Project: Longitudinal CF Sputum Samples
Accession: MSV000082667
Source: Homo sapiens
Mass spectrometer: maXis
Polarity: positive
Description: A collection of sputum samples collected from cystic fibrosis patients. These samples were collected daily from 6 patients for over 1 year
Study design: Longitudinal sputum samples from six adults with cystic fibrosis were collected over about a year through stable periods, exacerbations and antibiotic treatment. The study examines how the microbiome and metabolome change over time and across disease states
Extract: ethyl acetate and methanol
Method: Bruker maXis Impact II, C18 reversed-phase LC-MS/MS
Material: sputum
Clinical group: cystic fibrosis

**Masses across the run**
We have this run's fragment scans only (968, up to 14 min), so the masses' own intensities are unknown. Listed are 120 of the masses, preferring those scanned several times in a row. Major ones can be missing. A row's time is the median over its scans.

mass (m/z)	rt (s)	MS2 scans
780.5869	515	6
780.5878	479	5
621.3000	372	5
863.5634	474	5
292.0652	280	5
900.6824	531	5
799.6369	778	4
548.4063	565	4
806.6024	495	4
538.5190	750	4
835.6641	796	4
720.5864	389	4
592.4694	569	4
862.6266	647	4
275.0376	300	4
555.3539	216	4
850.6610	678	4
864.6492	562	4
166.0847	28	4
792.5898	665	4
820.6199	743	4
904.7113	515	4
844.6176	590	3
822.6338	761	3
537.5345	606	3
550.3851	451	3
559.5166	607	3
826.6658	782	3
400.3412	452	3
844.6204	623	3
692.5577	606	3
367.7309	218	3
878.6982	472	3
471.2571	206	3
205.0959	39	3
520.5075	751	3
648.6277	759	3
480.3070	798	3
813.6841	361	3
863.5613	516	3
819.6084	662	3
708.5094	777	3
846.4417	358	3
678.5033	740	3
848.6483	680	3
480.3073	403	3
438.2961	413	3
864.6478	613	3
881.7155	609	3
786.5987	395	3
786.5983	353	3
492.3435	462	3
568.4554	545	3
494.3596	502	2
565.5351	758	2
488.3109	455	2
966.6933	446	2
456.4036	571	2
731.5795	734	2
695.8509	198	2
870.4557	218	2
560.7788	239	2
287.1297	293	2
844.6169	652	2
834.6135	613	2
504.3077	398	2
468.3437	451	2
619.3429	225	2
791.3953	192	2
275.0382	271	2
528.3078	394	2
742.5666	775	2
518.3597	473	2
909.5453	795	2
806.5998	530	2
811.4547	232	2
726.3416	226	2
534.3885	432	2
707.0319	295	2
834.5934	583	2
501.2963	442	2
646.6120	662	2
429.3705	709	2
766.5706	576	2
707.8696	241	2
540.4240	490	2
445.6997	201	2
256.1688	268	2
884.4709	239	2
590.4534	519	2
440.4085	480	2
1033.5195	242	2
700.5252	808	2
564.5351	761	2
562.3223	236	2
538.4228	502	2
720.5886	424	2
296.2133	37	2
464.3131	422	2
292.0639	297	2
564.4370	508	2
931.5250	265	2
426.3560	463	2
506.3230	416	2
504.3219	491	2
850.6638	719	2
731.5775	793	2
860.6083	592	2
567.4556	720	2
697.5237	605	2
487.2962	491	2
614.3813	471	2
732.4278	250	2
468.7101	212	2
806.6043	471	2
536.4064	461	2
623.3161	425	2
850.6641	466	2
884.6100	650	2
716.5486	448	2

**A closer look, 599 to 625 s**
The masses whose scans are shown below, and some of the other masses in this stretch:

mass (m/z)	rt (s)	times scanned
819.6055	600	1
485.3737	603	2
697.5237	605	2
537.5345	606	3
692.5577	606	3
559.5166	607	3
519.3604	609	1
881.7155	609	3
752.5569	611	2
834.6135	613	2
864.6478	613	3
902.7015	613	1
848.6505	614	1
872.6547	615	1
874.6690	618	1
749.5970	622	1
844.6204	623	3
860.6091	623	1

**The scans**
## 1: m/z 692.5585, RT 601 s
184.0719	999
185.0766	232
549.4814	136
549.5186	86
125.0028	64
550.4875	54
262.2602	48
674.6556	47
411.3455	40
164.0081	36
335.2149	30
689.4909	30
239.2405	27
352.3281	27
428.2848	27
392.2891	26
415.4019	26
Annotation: Lipid: PC O-30:0 (C38H78NO7P, [M+H]+).
Peak formulas, by exact mass:
- 549.5186 C36H69O3+
- 549.4814 C35H65O4+

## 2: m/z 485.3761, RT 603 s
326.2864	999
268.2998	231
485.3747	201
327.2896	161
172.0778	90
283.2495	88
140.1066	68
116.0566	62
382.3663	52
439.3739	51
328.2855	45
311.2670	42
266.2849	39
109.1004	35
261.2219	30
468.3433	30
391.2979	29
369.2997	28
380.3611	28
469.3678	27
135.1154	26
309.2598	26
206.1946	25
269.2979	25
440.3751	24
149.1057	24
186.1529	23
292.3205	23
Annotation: Ion C27H53N2O3S+, likely [M+H]+ of C27H52N2O3S; structure open. (p = 0.91). Likely class: Carboxylic acids and derivatives.
Peak formulas, by exact mass:
- 485.3747 C27H53N2O3S+ (precursor)
- 382.3663 C24H48NO2+
- 326.2864 C20H40NS+
- 311.2670 C18H35N2O2+
- 172.0778 C8H14NOS+
- 140.1066 C8H14NO+

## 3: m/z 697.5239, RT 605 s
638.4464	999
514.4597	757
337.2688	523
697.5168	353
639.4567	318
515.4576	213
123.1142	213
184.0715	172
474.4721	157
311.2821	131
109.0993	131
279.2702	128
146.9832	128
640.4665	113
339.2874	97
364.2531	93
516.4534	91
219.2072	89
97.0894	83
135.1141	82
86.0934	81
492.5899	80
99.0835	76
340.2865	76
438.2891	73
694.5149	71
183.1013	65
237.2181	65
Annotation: Ion C37H75N2NaO6P+, likely [M+Na]+ of C37H75N2O6P; structure open. (p = 0.75). Likely class: Sphingolipids.
Peak formulas, by exact mass:
- 697.5168 C37H75N2NaO6P+ (precursor)
- 638.4464 C34H66NNaO6P+ (loss of C3H9N)
- 146.9832 C4H4O4P+
- 109.0993 C8H13+

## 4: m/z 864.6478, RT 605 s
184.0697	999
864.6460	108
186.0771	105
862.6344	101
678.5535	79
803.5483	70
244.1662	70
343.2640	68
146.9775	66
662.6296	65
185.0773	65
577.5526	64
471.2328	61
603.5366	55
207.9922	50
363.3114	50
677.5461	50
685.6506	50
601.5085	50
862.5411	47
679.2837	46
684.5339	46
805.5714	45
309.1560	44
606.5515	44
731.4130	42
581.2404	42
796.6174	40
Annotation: Best ion formula, uncertain: C50H91NO8P+.

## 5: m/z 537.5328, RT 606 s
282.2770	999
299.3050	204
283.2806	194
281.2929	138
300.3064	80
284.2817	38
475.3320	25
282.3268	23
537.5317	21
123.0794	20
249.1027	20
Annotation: [M+H]+ of C34H68N2O2; a weak lead is N-[2-(hexadecanoylamino)ethyl]hexadecanamide, CCCCCCCCCCCCCCCC(=O)NCCNC(=O)CCCCCCCCCCCCCCC or something close to it. (p = 0.67). Likely class: Fatty Acyls.
Peak formulas, by exact mass:
- 537.5317 C34H69N2O2+ (precursor)
- 299.3050 C18H39N2O+
- 282.2770 C18H36NO+
- 281.2929 C18H37N2+

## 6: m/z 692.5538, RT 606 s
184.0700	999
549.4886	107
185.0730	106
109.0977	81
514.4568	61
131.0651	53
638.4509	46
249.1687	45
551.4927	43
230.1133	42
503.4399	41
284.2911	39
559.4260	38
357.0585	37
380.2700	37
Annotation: [M+H]+ of PC O-30:0, C38H78NO7P (rule-based lipid annotation). Sum composition; the individual chains are not resolved.
Peak formulas, by exact mass:
- 230.1133 C7H21NO5P+

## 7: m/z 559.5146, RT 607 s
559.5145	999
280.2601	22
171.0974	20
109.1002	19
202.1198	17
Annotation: Comes out with scan 5, and together they fit one molecule, C34H68N2O2, as [M+H]+ there and [M+Na]+ here. So this ion is probably C34H68N2NaO2+.
Peak formulas, by exact mass:
- 559.5145 C34H68N2NaO2+ (precursor)
- 109.1002 C8H13+

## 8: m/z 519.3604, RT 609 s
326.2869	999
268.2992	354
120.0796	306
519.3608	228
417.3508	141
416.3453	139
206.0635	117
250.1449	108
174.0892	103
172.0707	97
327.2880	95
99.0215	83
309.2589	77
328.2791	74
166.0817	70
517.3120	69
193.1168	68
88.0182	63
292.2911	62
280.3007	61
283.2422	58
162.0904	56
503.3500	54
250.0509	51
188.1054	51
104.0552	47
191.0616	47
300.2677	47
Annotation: Ion C30H51N2O3S+, likely [M+H]+ of C30H50N2O3S; structure open. (p = 0.92). Likely class: Carboxylic acids and derivatives.
Peak formulas, by exact mass:
- 519.3608 C30H51N2O3S+ (precursor)
- 417.3508 C28H49S+
- 416.3453 C28H48S+•
- 326.2869 C20H40NS+
- 309.2589 C20H37S+
- 283.2422 C18H35S+
- 268.2992 C18H38N+
- 250.1449 C11H24NO3S+
- 250.0509 C12H12NO3S+
- 191.0616 C10H11N2S+
- 188.1054 C12H14NO+
- 174.0892 C11H12NO+
- 162.0904 C10H12NO+
- 120.0796 C8H10N+
Ranked candidates for C30H50N2O3S [M+H]+:
- CCCCCCCCC=CCCCCCCCCNC(CS)C(=O)NC(Cc1ccccc1)C(=O)O (in silico) 0.21
- something else 0.79

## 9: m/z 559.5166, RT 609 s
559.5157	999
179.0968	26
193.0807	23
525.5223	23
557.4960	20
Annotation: Elutes with scan 5, and together they fit one molecule, C34H68N2O2, as [M+H]+ there and [M+Na]+ here. The ion is then C34H68N2NaO2+.

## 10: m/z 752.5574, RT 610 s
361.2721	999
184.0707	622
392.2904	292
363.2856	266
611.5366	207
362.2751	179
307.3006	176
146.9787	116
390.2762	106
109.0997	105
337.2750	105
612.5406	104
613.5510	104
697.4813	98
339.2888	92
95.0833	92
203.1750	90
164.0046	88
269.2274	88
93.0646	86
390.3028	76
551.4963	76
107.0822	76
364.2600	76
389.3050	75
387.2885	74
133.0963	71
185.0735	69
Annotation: Ion formula C43H79NO7P+; adduct and structure open. (p = 0.99). Likely class: Glycerophospholipids.
Peak formulas, by exact mass:
- 613.5510 C41H73O3+
- 612.5406 C37H75NO3P+
- 611.5366 C41H71O3+
- 551.4963 C35H67O4+
- 363.2856 C23H39O3+
- 361.2721 C23H37O3+
- 337.2750 C24H35N+•
- 109.0997 C8H13+

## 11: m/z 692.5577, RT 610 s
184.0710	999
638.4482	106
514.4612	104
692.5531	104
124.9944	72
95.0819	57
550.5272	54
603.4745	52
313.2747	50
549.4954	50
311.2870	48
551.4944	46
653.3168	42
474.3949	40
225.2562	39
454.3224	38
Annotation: Lipid: PC O-30:0 (C38H78NO7P, [M+H]+).
Peak formulas, by exact mass:
- 692.5531 C38H79NO7P+ (precursor)
- 549.4954 C32H70O4P+

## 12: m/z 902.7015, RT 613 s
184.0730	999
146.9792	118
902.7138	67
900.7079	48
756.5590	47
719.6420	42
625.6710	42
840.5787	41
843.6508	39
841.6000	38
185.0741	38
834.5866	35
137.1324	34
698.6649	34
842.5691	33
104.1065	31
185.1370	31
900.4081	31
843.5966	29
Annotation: Ion C54H97NO7P+, likely [M+H]+ of C54H96NO7P; structure open. (p = 0.77).
Peak formulas, by exact mass:
- 756.5590 C46H79NO5P+

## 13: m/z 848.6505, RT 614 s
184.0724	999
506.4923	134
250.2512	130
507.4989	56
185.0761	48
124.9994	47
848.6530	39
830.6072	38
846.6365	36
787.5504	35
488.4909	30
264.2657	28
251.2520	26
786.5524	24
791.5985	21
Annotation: Lipid: PC O-42:6 (C50H90NO7P, [M+H]+).
Peak formulas, by exact mass:
- 848.6530 C50H91NO7P+ (precursor)
- 250.2512 C17H32N+
- 124.9994 C2H6O4P+

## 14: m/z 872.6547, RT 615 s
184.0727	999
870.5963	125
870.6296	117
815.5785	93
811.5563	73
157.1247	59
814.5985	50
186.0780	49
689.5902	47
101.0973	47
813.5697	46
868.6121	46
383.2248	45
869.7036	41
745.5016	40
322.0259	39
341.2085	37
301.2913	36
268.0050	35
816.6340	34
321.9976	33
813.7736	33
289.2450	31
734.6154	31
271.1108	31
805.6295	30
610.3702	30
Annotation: Best ion formula, uncertain: C52H91NO7P+. This scan alone may not settle the call. (p = 0.71).
Peak formulas, by exact mass:
- 814.5985 C49H85NO6P+ (loss of C3H6O)
- 813.5697 C49H82O7P+ (loss of C3H9N)
- 689.5902 C44H82O3P+

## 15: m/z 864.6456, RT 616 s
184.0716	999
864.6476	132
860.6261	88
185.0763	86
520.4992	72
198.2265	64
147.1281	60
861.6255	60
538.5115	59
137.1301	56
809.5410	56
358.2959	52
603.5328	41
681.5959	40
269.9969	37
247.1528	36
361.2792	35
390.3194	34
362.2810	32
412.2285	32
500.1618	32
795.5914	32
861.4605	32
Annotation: Fragments are those of a phosphatidylcholine. Mass fits PC 42:5, C50H90NO8P, as [M+H]+.
Peak formulas, by exact mass:
- 864.6476 C50H91NO8P+ (precursor)
- 538.5115 C34H68NO3+

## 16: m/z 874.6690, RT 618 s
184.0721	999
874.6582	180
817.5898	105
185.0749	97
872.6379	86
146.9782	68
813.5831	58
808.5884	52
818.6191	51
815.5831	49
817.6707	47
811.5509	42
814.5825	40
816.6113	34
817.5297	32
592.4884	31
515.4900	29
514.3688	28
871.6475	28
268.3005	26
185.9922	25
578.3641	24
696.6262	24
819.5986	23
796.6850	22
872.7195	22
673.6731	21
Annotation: Best ion formula, uncertain: C52H93NO7P+. This scan alone may not settle the call. (p = 0.72).
Peak formulas, by exact mass:
- 874.6582 C52H93NO7P+ (precursor)
- 817.5898 C48H84NO7P+•
- 815.5831 C49H84O7P+ (loss of C3H9N)
- 808.5884 C50H83NO5P+

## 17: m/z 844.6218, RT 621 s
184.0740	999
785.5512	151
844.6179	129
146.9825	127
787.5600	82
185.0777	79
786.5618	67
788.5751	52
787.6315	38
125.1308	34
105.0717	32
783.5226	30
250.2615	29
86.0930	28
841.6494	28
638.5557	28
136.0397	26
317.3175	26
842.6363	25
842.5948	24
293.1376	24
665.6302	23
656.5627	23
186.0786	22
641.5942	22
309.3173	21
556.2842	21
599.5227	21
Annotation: Best ion formula, uncertain: C48H88NNaO7P+. (p = 0.83). Likely class: Glycerophospholipids. This scan alone may not settle the call.
Peak formulas, by exact mass:
- 844.6179 C48H88NNaO7P+ (precursor)
- 787.5600 C45H81NaO7P+ (loss of C3H7N)
- 146.9825 C4H4O4P+

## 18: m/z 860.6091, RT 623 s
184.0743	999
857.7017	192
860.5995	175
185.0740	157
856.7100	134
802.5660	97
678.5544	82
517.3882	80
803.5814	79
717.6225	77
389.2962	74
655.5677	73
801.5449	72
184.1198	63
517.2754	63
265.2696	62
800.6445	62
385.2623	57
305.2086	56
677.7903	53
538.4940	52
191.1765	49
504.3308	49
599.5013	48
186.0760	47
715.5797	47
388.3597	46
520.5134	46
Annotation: A weak lead: PC 42:7, C50H86NO8P, [M+H]+. (p = 0.58).
Peak formulas, by exact mass:
- 860.5995 C50H87NO8P+ (precursor)
- 802.5660 C47H81NO7P+ (loss of C3H6O)
- 538.4940 C37H64NO+
- 305.2086 C19H29O3+
- 191.1765 C14H23+

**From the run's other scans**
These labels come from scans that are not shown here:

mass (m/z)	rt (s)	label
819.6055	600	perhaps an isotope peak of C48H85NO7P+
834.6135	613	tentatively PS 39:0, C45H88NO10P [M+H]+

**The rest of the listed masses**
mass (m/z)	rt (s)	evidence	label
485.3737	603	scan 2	probably C27H52N2O3S [M+H]+
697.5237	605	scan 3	probably C37H75N2O6P [M+Na]+
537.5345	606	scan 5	tentatively N-[2-(hexadecanoylamino)ethyl]hexadecanamide or an isomer, C34H68N2O2 [M+H]+, usually a lab contaminant
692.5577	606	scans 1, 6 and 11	PC O-30:0, C38H78NO7P [M+H]+
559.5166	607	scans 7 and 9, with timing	probably [M+Na]+ of the molecule that gives 537.5345 (tentatively N-[2-(hexadecanoylamino)ethyl]hexadecanamide or an isomer), usually a lab contaminant
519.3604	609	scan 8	probably C30H50N2O3S [M+H]+
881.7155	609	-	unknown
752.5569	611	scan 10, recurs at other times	C43H79NO7P+ (perhaps background, or a peak's tail)
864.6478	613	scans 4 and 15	PC 42:5, C50H90NO8P [M+H]+
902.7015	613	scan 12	probably C54H96NO7P [M+H]+
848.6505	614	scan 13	PC O-42:6, C50H90NO7P [M+H]+
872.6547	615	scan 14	tentatively C52H91NO7P+
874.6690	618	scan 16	tentatively C52H93NO7P+
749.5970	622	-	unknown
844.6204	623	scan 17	tentatively C48H88NNaO7P+
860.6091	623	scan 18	tentatively PC 42:7, C50H86NO8P [M+H]+

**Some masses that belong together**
- At 606 s, 2 masses probably come from one molecule, tentatively N-[2-(hexadecanoylamino)ethyl]hexadecanamide or an isomer (C34H68N2O2), usually a lab contaminant: 537.5345 [M+H]+ and 559.5166 [M+Na]+.